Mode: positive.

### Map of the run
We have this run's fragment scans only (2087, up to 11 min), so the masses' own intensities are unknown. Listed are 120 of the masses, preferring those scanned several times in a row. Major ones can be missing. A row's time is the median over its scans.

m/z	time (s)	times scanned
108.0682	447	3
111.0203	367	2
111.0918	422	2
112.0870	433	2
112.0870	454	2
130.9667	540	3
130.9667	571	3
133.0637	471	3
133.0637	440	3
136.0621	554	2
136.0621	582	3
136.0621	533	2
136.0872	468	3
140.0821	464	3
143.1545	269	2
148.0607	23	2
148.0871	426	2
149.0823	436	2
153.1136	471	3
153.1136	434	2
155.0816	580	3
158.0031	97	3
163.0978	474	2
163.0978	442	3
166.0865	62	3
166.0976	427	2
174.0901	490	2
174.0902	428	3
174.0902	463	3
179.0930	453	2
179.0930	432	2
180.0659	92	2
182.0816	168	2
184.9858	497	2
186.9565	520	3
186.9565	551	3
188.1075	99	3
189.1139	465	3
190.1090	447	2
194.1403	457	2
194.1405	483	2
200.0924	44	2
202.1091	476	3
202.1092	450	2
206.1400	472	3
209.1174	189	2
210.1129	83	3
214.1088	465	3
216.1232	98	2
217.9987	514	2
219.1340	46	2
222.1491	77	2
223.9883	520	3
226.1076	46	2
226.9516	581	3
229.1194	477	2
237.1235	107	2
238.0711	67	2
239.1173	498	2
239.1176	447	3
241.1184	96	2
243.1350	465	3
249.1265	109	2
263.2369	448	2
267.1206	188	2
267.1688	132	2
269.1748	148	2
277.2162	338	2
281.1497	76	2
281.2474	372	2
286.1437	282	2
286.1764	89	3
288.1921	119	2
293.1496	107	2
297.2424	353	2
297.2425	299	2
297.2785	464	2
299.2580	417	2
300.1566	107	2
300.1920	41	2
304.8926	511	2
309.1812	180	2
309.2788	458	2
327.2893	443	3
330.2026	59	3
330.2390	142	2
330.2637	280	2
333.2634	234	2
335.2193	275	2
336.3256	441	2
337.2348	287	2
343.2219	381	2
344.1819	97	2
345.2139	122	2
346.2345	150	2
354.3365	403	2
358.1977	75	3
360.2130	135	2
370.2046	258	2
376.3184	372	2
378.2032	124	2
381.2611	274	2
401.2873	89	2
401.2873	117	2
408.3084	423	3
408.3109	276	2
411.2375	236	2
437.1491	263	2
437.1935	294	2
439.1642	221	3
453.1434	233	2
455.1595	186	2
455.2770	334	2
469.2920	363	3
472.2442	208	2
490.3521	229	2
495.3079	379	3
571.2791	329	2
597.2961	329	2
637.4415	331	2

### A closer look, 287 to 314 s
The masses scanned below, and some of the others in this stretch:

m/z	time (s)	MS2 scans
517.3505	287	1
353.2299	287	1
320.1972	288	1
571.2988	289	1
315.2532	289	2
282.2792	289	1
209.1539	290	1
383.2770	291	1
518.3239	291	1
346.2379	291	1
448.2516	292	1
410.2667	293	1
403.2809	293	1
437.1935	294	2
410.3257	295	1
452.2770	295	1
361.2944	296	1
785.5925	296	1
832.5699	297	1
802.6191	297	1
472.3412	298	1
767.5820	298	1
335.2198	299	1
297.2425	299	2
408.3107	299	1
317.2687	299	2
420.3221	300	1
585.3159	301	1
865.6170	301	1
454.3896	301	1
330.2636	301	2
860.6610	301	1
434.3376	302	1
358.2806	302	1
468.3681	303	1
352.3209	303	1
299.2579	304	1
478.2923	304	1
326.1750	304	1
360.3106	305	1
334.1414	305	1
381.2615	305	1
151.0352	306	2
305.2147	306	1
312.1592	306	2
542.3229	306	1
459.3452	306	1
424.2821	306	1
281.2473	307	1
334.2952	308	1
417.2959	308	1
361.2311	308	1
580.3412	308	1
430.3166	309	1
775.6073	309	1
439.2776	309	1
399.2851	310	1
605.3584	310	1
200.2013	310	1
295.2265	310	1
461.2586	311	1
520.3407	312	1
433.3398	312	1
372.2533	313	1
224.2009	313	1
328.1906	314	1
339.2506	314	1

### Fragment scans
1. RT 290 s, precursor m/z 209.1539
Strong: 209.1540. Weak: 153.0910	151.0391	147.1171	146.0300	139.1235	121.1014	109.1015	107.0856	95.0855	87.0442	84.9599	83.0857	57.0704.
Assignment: Mass differences fit C4H8 to 153.0910. Low-mass fragments fit 147.1171 C11H15+, 139.1235 C8H15N2+, 121.1014 C9H13+, 109.1015 C8H13+, 107.0856 C8H11+, 95.0855 C7H11+, 87.0442 C4H7O2+, 83.0857 C6H11+, 57.0704 C4H9+.

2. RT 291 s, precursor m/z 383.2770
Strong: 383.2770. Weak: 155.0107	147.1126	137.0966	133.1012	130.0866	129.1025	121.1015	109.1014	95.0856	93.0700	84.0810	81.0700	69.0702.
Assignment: Low-mass fragments fit 147.1126 C6H15N2O2+, 137.0966 C9H13O+, 133.1012 C10H13+, 130.0866 C6H12NO2+, 129.1025 C6H13N2O+, 121.1015 C9H13+, 109.1014 C8H13+, 95.0856 C7H11+, 93.0700 C7H9+, 84.0810 C5H10N+, 81.0700 C6H9+, 69.0702 C5H9+. Commonly read as 84.0810 (lysine or pipecolate immonium), though other structures fit.

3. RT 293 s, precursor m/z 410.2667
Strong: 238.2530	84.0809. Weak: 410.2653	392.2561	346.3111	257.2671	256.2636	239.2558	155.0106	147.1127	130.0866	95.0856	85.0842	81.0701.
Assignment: Likely the lipid LPE O-14:1 (C19H40NO6P, [M+H]+).
Peak formulas, by exact mass:
- 81.0701 = C6H9+
- 84.0809 = C5H10N+
- 95.0856 = C7H11+
- 130.0866 = C6H12NO2+
- 238.2530 = C16H32N+ (C3H9O6P lost)
- 256.2636 = C16H34NO+ (C3H7O5P lost)
- 392.2561 = C19H39NO5P+ (H2O lost)
- 410.2653 = C19H41NO6P+ (precursor)

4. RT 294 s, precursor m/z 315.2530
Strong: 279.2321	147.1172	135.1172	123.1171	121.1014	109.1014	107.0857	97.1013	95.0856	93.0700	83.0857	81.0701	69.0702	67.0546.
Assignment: A weak lead: FA 18:1;O2, C18H34O4, [M+H]+.
Peak formulas, by exact mass:
- 67.0546 = C5H7+
- 69.0702 = C5H9+
- 81.0701 = C6H9+
- 83.0857 = C6H11+
- 93.0700 = C7H9+
- 95.0856 = C7H11+
- 97.1013 = C7H13+
- 107.0857 = C8H11+
- 109.1014 = C8H13+
- 121.1014 = C9H13+
- 123.1171 = C9H15+ (C9H20O4 lost)
- 135.1172 = C10H15+
- 147.1172 = C11H15+
- 279.2321 = C18H31O2+ (2 H2O lost)

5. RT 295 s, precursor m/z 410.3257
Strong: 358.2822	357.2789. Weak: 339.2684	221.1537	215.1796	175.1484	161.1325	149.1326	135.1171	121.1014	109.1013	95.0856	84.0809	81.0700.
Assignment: [M+NH4]+ of C24H40O4; probably Deoxycholic acid, CC(CCC(=O)O)C1CCC2C3CCC4CC(O)CCC4(C)C3CC(O)C12C or a near isomer. Class: Steroids and steroid derivatives.
Peak formulas, by exact mass:
- 81.0700 = C6H9+
- 95.0856 = C7H11+
- 109.1013 = C8H13+
- 121.1014 = C9H13+
- 135.1171 = C10H15+
- 149.1326 = C11H17+
- 161.1325 = C12H17+
- 175.1484 = C13H19+
- 215.1796 = C16H23+
- 221.1537 = C14H21O2+ (C10H23NO2 lost)
- 339.2684 = C24H35O+
- 357.2789 = C24H37O2+ (2 H2O + NH3 lost)
Candidates for C24H40O4 [M+NH4]+, with the chance of each:
- Deoxycholic acid, CC(CCC(=O)O)C1CCC2C3CCC4CC(O)CCC4(C)C3CC(O)C12C 0.41
- Hyodeoxycholic acid, CC(CCC(=O)O)C1CCC2C3CC(O)C4CC(O)CCC4(C)C3CCC12C 0.08
- ChenoDeoxyCholic acid, CC(CCC(=O)O)C1CCC2C3C(O)CC4CC(O)CCC4(C)C3CCC12C 0.08
- CC(CCC(=O)O)C1CCC2C3CCC4CC(O)CCC4(C)C3C(O)CC12C 0.04
- 11beta,12beta-Dihydroxy-5beta-cholan-24-oic Acid, CC(CCC(=O)O)C1CCC2C3CCC4CCCCC4(C)C3C(O)C(O)C12C 0.04
- none of these 0.35

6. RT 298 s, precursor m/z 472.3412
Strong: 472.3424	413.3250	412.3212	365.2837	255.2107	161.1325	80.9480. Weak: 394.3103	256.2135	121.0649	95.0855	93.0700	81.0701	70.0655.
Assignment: Ion formula C29H46NO4+; adduct and structure open.
Peak formulas, by exact mass:
- 70.0655 = C4H8N+
- 81.0701 = C6H9+
- 93.0700 = C7H9+
- 95.0855 = C7H11+
- 121.0649 = C8H9O+
- 161.1325 = C12H17+
- 255.2107 = C19H27+
- 365.2837 = C26H37O+ (C3H9NO3 lost)
- 394.3103 = C27H40NO+ (C2H6O3 lost)
- 412.3212 = C27H42NO2+ (C2H4O2 lost)
- 472.3424 = C29H46NO4+ (precursor)

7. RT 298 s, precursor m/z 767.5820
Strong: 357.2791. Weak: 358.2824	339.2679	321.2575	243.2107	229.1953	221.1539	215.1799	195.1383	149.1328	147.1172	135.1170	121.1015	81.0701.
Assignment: [M+H]+ of C48H78O7; a weak lead is CC(CCC(=O)OC1CCC2(C)C(CCC3C2CC(O)C2(C)C(C(C)CCC(=O)O)CCC32)C1)C1CCC2C3CCC4CC(O)CCC4(C)C3CC(O)C12C or something close to it. Class: Steroids and steroid derivatives.
Peak formulas, by exact mass:
- 81.0701 = C6H9+
- 121.1015 = C9H13+
- 135.1170 = C10H15+
- 147.1172 = C11H15+
- 149.1328 = C11H17+
- 195.1383 = C12H19O2+
- 215.1799 = C16H23+
- 221.1539 = C14H21O2+
- 229.1953 = C17H25+
- 243.2107 = C18H27+
- 321.2575 = C24H33+
- 339.2679 = C24H35O+
- 357.2791 = C24H37O2+

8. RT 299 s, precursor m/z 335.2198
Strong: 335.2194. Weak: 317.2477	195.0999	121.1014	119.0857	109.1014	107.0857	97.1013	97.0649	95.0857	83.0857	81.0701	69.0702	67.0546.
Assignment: Likely formula C18H32O4 ([M+Na]+, ion C18H32NaO4+).
Peak formulas, by exact mass:
- 67.0546 = C5H7+
- 69.0702 = C5H9+
- 81.0701 = C6H9+
- 83.0857 = C6H11+
- 95.0857 = C7H11+
- 97.0649 = C6H9O+
- 97.1013 = C7H13+
- 107.0857 = C8H11+
- 109.1014 = C8H13+
- 119.0857 = C9H11+
- 121.1014 = C9H13+
- 195.0999 = C9H16NaO3+ (C9H16O lost)
- 335.2194 = C18H32NaO4+ (precursor)

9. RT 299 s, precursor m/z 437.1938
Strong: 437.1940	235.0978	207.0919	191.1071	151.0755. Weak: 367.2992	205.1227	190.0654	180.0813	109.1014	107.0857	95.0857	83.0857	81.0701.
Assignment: Likely formula C24H30O6 ([M+Na]+, ion C24H30NaO6+). This scan alone may not settle the call.
Peak formulas, by exact mass:
- 81.0701 = C6H9+
- 83.0857 = C6H11+
- 95.0857 = C7H11+
- 107.0857 = C8H11+
- 109.1014 = C8H13+
- 151.0755 = C9H11O2+
- 191.1071 = C12H15O2+
- 205.1227 = C13H17O2+
- 235.0978 = C13H15O4+
- 437.1940 = C24H30NaO6+ (precursor)
Candidates for C24H30O6 [M+Na]+, with the chance of each:
- Eplerenone, COC(=O)C1CC2=CC(=O)CCC2(C)C23OC2CC2(C)C(CCC24CCC(=O)O4)C13 0.26
- Dimethyldibenzylidene sorbitol, Cc1ccc(C2OC3COC(c4ccc(C)c(C)c4)OC3C(C(O)CO)O2)cc1C 0.06
- CCc1ccc(C2OC3COC(c4ccc(CC)cc4)OC3C(C(O)CO)O2)cc1 0.03
- none of these 0.65

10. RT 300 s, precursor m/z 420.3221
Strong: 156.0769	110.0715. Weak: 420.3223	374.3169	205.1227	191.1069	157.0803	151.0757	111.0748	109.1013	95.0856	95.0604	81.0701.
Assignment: A weak lead: FA 18:1 amide of histidine, C24H41N3O3, [M+H]+.
Peak formulas, by exact mass:
- 95.0856 = C7H11+
- 110.0715 = C5H8N3+
- 151.0757 = C9H11O2+
- 156.0769 = C6H10N3O2+
- 191.1069 = C12H15O2+
- 205.1227 = C13H17O2+
- 420.3223 = C24H42N3O3+ (precursor)

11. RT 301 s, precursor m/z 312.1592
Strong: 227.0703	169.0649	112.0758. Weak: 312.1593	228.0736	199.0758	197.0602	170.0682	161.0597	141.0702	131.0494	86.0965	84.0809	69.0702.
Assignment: Likely Piperettine, O=C(C=CC=CC=Cc1ccc2c(c1)OCO2)N1CCCCC1 (C19H21NO3, [M+H]+). Class: Benzodioxoles.
Peak formulas, by exact mass:
- 69.0702 = C5H9+
- 84.0809 = C5H10N+ tetrahydropyridinium (piperidine type)
- 86.0965 = C5H12N+ (piece *N1CCCCC1)
- 112.0758 = C6H10NO+ (piece *C(=O)N1CCCCC1)
- 131.0494 = C9H7O+ (C10H15NO2 lost)
- 141.0702 = C11H9+ (C8H13NO3 lost)
- 161.0597 = C10H9O2+ (C9H13NO lost)
- 169.0649 = C12H9O+ (C7H13NO2 lost)
- 197.0602 = C13H9O2+ (C6H13NO lost)
- 199.0758 = C13H11O2+ (piece *C=CC=CC=Cc1ccc2c(c1)OCO2)
- 227.0703 = C14H11O3+ (piece *C(=O)C=CC=CC=Cc1ccc2c(c1)OCO2)
- 312.1593 = C19H22NO3+ (precursor)
Candidates for C19H21NO3 [M+H]+, with the chance of each:
- Piperettine, O=C(C=CC=CC=Cc1ccc2c(c1)OCO2)N1CCCCC1 0.72
- none of these 0.28

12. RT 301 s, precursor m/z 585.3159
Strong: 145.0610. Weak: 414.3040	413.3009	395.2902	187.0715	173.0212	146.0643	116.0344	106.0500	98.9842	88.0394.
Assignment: Likely formula C25H49N2O11P ([M+H]+, ion C25H50N2O11P+).
Peak formulas, by exact mass:
- 88.0394 = C3H6NO2+
- 98.9842 = H4O4P+
- 106.0500 = C3H8NO3+
- 116.0344 = C4H6NO3+
- 145.0610 = C5H9N2O3+
- 173.0212 = C3H10O6P+
- 395.2902 = C22H39N2O4+
- 413.3009 = C22H41N2O5+ (C3H9O6P lost)
Candidates for C25H49N2O11P [M+H]+, with the chance of each:
- CC(C)CCCCCCCCCCCC(O)CC(=O)NCC(=O)NC(COP(=O)(O)OCC(O)CO)C(=O)O (in silico) 0.15
- none of these 0.85

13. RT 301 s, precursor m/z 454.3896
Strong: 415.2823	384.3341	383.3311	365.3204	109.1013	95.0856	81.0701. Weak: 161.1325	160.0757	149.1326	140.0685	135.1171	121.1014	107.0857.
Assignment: Likely formula C27H48O4 ([M+NH4]+, ion C27H52NO4+). Class: Steroids and steroid derivatives.
Peak formulas, by exact mass:
- 81.0701 = C6H9+
- 95.0856 = C7H11+
- 107.0857 = C8H11+
- 109.1013 = C8H13+
- 121.1014 = C9H13+
- 135.1171 = C10H15+
- 149.1326 = C11H17+
- 160.0757 = C10H10NO+
- 161.1325 = C12H17+
- 365.3204 = C27H41+
- 383.3311 = C27H43O+

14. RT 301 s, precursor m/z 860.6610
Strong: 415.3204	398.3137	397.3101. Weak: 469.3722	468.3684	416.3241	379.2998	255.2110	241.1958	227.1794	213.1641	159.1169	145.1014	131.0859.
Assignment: Low-mass fragments fit 159.1169 C12H15+, 145.1014 C11H13+.

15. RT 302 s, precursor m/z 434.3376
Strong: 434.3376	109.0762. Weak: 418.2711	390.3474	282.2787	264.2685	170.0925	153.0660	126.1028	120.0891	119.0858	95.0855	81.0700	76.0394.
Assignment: Mass differences fit CO2 to 390.3474. Ranked ion formulas (unconfirmed): C25H44N3O3+ 0.77. Top candidate: [M+H]+ of C25H43N3O3. Assuming C25H44N3O3+: assigned product ions: 390.3474 C24H44N3O+, 282.2787 C18H36NO+, 264.2685 C18H34N+, 170.0925 C7H12N3O2+, 153.0660 C7H9N2O2+, 126.1028 C6H12N3+, 119.0858 C9H11+, 109.0762 C6H9N2+, 95.0855 C7H11+, 81.0700 C6H9+, 76.0394 C2H6NO2+.

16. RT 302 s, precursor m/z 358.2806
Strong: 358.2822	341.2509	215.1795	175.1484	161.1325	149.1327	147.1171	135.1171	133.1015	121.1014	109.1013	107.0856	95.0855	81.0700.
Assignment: Low-mass fragments fit 149.1327 C11H17+, 147.1171 C11H15+, 135.1171 C10H15+, 133.1015 C10H13+, 121.1014 C9H13+, 109.1013 C8H13+, 107.0856 C8H11+, 95.0855 C7H11+, 81.0700 C6H9+.

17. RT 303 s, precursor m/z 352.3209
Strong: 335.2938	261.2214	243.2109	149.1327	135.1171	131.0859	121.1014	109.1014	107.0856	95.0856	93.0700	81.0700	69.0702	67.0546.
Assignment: Likely formula C22H38O2 ([M+NH4]+, ion C22H42NO2+). Class: Fatty Acyls.
Peak formulas, by exact mass:
- 67.0546 = C5H7+
- 69.0702 = C5H9+
- 81.0700 = C6H9+
- 93.0700 = C7H9+
- 95.0856 = C7H11+
- 107.0856 = C8H11+
- 109.1014 = C8H13+
- 121.1014 = C9H13+
- 131.0859 = C10H11+
- 135.1171 = C10H15+
- 149.1327 = C11H17+
- 335.2938 = C22H39O2+ (NH3 lost)

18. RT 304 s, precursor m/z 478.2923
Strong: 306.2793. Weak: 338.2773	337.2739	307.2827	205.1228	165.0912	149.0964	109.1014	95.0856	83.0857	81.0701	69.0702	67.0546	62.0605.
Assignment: A weak lead: LPE 18:2, C23H44NO7P, [M+H]+.
Peak formulas, by exact mass:
- 62.0605 = C2H8NO+
- 67.0546 = C5H7+
- 69.0702 = C5H9+
- 81.0701 = C6H9+
- 95.0856 = C7H11+
- 165.0912 = C10H13O2+
- 306.2793 = C20H36NO+ (C3H9O6P lost)
- 337.2739 = C21H37O3+ (C2H8NO4P lost)

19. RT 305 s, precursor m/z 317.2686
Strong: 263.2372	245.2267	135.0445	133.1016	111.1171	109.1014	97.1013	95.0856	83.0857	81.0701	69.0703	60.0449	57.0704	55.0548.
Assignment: Mass differences fit 3 H2O to 263.2372. Low-mass fragments fit 111.1171 C8H15+, 109.1014 C8H13+, 97.1013 C7H13+, 95.0856 C7H11+, 83.0857 C6H11+, 81.0701 C6H9+, 69.0703 C5H9+, 60.0449 C2H6NO+, 57.0704 C4H9+, 55.0548 C4H7+.

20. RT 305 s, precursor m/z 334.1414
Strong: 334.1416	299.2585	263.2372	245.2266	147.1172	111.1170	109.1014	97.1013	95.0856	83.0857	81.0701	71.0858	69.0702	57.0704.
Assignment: Comes out with scan 11, and together they fit one molecule, C19H21NO3, as [M+H]+ there and [M+Na]+ here. Without that clue: Low-mass fragments fit 147.1172 C11H15+, 111.1170 C8H15+, 109.1014 C8H13+, 97.1013 C7H13+, 95.0856 C7H11+, 83.0857 C6H11+, 81.0701 C6H9+, 71.0858 C5H11+, 69.0702 C5H9+, 57.0704 C4H9+.

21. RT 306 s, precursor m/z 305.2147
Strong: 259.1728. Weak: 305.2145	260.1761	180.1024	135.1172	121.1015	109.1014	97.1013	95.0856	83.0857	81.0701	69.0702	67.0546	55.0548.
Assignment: Likely formula C16H32O3S ([M+H]+, ion C16H33O3S+).
Peak formulas, by exact mass:
- 55.0548 = C4H7+
- 67.0546 = C5H7+
- 69.0702 = C5H9+
- 81.0701 = C6H9+
- 83.0857 = C6H11+
- 95.0856 = C7H11+
- 97.1013 = C7H13+
- 109.1014 = C8H13+
- 121.1015 = C9H13+
- 135.1172 = C10H15+
- 259.1728 = C14H27O2S+ (C2H6O lost)
- 305.2145 = C16H33O3S+ (precursor)

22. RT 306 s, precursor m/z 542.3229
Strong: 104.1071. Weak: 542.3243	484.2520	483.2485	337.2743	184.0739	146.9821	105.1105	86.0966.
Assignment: Likely formula C26H50NO7P ([M+Na]+, ion C26H50NNaO7P+). Class: Glycerophospholipids.
Peak formulas, by exact mass:
- 86.0966 = C5H12N+
- 104.1071 = C5H14NO+
- 146.9821 = C2H5NaO4P+
- 483.2485 = C23H41NaO7P+ (C3H9N lost)
- 542.3243 = C26H50NNaO7P+ (precursor)

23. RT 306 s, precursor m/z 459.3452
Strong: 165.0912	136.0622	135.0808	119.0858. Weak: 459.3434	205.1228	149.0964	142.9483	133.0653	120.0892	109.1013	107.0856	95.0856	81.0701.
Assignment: Best ion formula, uncertain: C29H47O4+. This scan alone may not settle the call.
Peak formulas, by exact mass:
- 81.0701 = C6H9+
- 95.0856 = C7H11+
- 107.0856 = C8H11+
- 109.1013 = C8H13+
- 119.0858 = C9H11+
- 133.0653 = C9H9O+
- 135.0808 = C9H11O+
- 149.0964 = C10H13O+
- 165.0912 = C10H13O2+
- 205.1228 = C13H17O2+
- 459.3434 = C29H47O4+ (precursor)

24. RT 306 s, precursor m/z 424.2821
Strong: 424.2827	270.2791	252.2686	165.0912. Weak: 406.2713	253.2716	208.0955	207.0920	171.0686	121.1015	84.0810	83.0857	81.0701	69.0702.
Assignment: Likely formula C20H42NO6P ([M+H]+, ion C20H43NO6P+). Class: Glycerophospholipids. This scan alone may not settle the call.
Peak formulas, by exact mass:
- 69.0702 = C5H9+
- 81.0701 = C6H9+
- 83.0857 = C6H11+
- 84.0810 = C5H10N+
- 121.1015 = C9H13+
- 165.0912 = C10H13O2+
- 252.2686 = C17H34N+ (C3H9O6P lost)
- 270.2791 = C17H36NO+ (C3H7O5P lost)
- 406.2713 = C20H41NO5P+ (H2O lost)
- 424.2827 = C20H43NO6P+ (precursor)

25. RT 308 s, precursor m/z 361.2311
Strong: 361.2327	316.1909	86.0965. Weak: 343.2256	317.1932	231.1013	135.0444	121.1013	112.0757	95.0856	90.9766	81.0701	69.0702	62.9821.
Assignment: Low-mass fragments fit 121.1013 C9H13+, 112.0757 C6H10NO+, 95.0856 C7H11+, 86.0965 C5H12N+, 81.0701 C6H9+, 69.0702 C5H9+. Commonly read as 86.0965 (leucine or isoleucine immonium), though other structures fit.

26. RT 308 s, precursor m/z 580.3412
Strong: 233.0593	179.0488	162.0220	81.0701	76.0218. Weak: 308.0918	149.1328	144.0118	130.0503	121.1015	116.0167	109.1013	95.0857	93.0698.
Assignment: Likely formula C30H49N3O6S ([M+H]+, ion C30H50N3O6S+). Class: Carboxylic acids and derivatives.
Peak formulas, by exact mass:
- 76.0218 = C2H6NS+
- 81.0701 = C6H9+
- 93.0698 = C7H9+
- 95.0857 = C7H11+
- 109.1013 = C8H13+
- 116.0167 = C4H6NOS+
- 121.1015 = C9H13+
- 130.0503 = C5H8NO3+
- 144.0118 = C5H6NO2S+
- 149.1328 = C11H17+
- 162.0220 = C5H8NO3S+
Candidates for C30H49N3O6S [M+H]+, with the chance of each:
- CC(C)=CCCC(C)=CCCC(C)=CCCC(C)=CCSCC(NC(=O)CCC(N)C(=O)O)C(=O)NCC(=O)O 0.47
- CC(C)=CCCC(C)=CCCC(C)=CCCC(C)=CCNC(CCC(=O)NC(CS)C(=O)NCC(=O)O)C(=O)O 0.14
- none of these 0.39

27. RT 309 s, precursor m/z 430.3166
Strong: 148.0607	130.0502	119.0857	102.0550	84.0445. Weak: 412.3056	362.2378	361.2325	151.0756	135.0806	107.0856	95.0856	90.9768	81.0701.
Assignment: Best ion formula, uncertain: C23H44NO6+. Another ion of the same compound would help confirm this.
Peak formulas, by exact mass:
- 81.0701 = C6H9+
- 95.0856 = C7H11+
- 107.0856 = C8H11+
- 119.0857 = C9H11+
- 135.0806 = C9H11O+
- 151.0756 = C9H11O2+
- 412.3056 = C23H42NO5+ (H2O lost)

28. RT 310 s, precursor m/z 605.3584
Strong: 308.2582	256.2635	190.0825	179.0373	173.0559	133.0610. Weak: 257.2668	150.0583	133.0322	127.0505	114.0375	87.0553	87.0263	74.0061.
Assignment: Low-mass fragments fit 173.0559 C6H9N2O4+, 127.0505 C5H7N2O2+, 87.0553 C3H7N2O+.

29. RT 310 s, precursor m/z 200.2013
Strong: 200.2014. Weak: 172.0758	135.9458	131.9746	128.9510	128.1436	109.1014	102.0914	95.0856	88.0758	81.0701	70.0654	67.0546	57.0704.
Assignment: Best ion formula, uncertain: C12H26NO+.
Peak formulas, by exact mass:
- 57.0704 = C4H9+ (C8H17NO lost)
- 67.0546 = C5H7+
- 70.0654 = C4H8N+ (C8H18O lost)
- 81.0701 = C6H9+
- 88.0758 = C4H10NO+ (C8H16 lost)
- 95.0856 = C7H11+
- 102.0914 = C5H12NO+ (C7H14 lost)
- 109.1014 = C8H13+
- 128.1436 = C8H18N+ (C4H8O lost)
- 200.2014 = C12H26NO+ (precursor)

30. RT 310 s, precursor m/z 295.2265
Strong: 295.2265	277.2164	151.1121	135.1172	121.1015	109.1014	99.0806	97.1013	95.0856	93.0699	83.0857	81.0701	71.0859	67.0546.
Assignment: Ion formula C18H31O3+; adduct and structure open.
Peak formulas, by exact mass:
- 67.0546 = C5H7+
- 71.0859 = C5H11+
- 81.0701 = C6H9+
- 83.0857 = C6H11+
- 93.0699 = C7H9+
- 95.0856 = C7H11+
- 97.1013 = C7H13+ (C11H18O3 lost)
- 99.0806 = C6H11O+ (C12H20O2 lost)
- 109.1014 = C8H13+ (C10H18O3 lost)
- 121.1015 = C9H13+ (C9H18O3 lost)
- 135.1172 = C10H15+ (C8H16O3 lost)
- 151.1121 = C10H15O+ (C8H16O2 lost)
- 277.2164 = C18H29O2+ (H2O lost)
- 295.2265 = C18H31O3+ (precursor)

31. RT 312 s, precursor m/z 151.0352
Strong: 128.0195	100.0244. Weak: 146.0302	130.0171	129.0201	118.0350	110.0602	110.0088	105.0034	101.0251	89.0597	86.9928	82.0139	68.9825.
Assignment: Probably not a sample metabolite as such: magnesium adduct ion, MgC5H7N2O2+.

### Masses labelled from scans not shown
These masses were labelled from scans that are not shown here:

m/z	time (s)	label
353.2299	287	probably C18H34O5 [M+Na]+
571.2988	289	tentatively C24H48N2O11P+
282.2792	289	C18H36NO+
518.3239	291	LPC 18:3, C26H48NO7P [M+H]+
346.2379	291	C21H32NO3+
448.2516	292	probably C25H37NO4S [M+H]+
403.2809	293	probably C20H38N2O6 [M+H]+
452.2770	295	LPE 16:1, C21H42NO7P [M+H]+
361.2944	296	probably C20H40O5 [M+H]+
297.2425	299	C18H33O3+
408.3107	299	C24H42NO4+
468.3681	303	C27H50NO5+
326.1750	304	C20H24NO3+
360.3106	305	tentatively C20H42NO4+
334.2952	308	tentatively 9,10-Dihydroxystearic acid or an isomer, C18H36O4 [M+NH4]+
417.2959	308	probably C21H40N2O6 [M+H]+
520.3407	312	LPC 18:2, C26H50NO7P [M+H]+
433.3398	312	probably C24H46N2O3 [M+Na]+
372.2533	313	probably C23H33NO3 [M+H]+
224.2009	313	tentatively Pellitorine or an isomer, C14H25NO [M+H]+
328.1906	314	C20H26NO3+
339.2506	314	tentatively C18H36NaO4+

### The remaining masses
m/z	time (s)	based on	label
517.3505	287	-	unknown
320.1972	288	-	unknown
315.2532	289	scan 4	tentatively FA 18:1;O2, C18H34O4 [M+H]+
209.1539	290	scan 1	unknown
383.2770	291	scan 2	unknown
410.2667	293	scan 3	likely LPE O-14:1, C19H40NO6P [M+H]+
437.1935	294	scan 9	probably C24H30O6 [M+Na]+
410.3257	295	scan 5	likely Deoxycholic acid or an isomer, C24H40O4 [M+NH4]+
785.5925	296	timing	probably [2M+H]+ of the molecule that gives 410.3257 (likely Deoxycholic acid or an isomer)
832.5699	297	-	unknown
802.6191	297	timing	probably [2M+NH4]+ of the molecule that gives 410.3257 (likely Deoxycholic acid or an isomer)
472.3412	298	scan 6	C29H46NO4+
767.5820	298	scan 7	tentatively CC(CCC(=O)OC1CCC2(C)C(CCC3C2CC(O)C2(C)C(C(C)CCC(=O)O)CCC32)C1)C1CCC2C3CCC4CC(O)CCC4(C)C3CC(O)C12C or an isomer, C48H78O7 [M+H]+
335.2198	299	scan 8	probably C18H32O4 [M+Na]+
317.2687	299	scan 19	unknown
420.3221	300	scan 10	tentatively FA 18:1 amide of histidine, C24H41N3O3 [M+H]+
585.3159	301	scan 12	probably C25H49N2O11P [M+H]+
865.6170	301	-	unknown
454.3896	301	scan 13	probably C27H48O4 [M+NH4]+
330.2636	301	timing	probably [M+NH4]+ of the molecule that gives 335.2198 (C18H32O4)
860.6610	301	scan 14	unknown
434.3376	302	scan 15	unknown
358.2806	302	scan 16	unknown
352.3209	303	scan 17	probably C22H38O2 [M+NH4]+
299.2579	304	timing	probably [M+H-H2O]+ of the molecule that gives 334.2952 (tentatively 9,10-Dihydroxystearic acid or an isomer)
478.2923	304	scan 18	tentatively LPE 18:2, C23H44NO7P [M+H]+
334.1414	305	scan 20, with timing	probably [M+Na]+ of the molecule that gives 312.1592 (likely Piperettine)
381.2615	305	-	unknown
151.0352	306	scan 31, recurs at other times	probably a magnesium adduct ion (perhaps background, or a peak's tail)
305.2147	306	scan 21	probably C16H32O3S [M+H]+
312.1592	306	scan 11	likely Piperettine, C19H21NO3 [M+H]+
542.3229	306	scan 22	probably C26H50NO7P [M+Na]+
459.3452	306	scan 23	tentatively C29H47O4+
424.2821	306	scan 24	probably C20H42NO6P [M+H]+
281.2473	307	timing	probably [M+H-2H2O]+ of the molecule that gives 334.2952 (tentatively 9,10-Dihydroxystearic acid or an isomer)
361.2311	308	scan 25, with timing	probably [M+2Na-H]+ of the molecule that gives 334.2952 (tentatively 9,10-Dihydroxystearic acid or an isomer)
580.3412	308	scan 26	probably C30H49N3O6S [M+H]+
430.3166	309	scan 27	tentatively C23H44NO6+
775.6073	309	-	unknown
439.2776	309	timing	probably [M+Na]+ of the molecule that gives 417.2959 (C21H40N2O6)
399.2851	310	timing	probably [M+H-H2O]+ of the molecule that gives 417.2959 (C21H40N2O6)
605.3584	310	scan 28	unknown
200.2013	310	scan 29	tentatively C12H26NO+
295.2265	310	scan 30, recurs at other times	C18H31O3+ (perhaps background, or a peak's tail)
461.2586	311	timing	probably [M+2Na-H]+ of the molecule that gives 417.2959 (C21H40N2O6)

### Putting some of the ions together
- At 295 s, 3 masses probably come from one molecule, likely Deoxycholic acid or an isomer (C24H40O4): 410.3257 [M+NH4]+, 785.5925 [2M+H]+ and 802.6191 [2M+NH4]+.
- At 299 s, 2 masses probably come from one molecule, C18H32O4: 335.2198 [M+Na]+ and 330.2636 [M+NH4]+.
- At 306 s, 2 masses probably come from one molecule, likely Piperettine (C19H21NO3): 312.1592 [M+H]+ and 334.1414 [M+Na]+.
- At 308 s, 4 masses probably come from one molecule, tentatively 9,10-Dihydroxystearic acid or an isomer (C18H36O4): 334.2952 [M+NH4]+, 299.2579 [M+H-H2O]+, 281.2473 [M+H-2H2O]+ and 361.2311 [M+2Na-H]+.
- At 308 s, 4 masses probably come from one molecule, C21H40N2O6: 417.2959 [M+H]+, 439.2776 [M+Na]+, 399.2851 [M+H-H2O]+ and 461.2586 [M+2Na-H]+.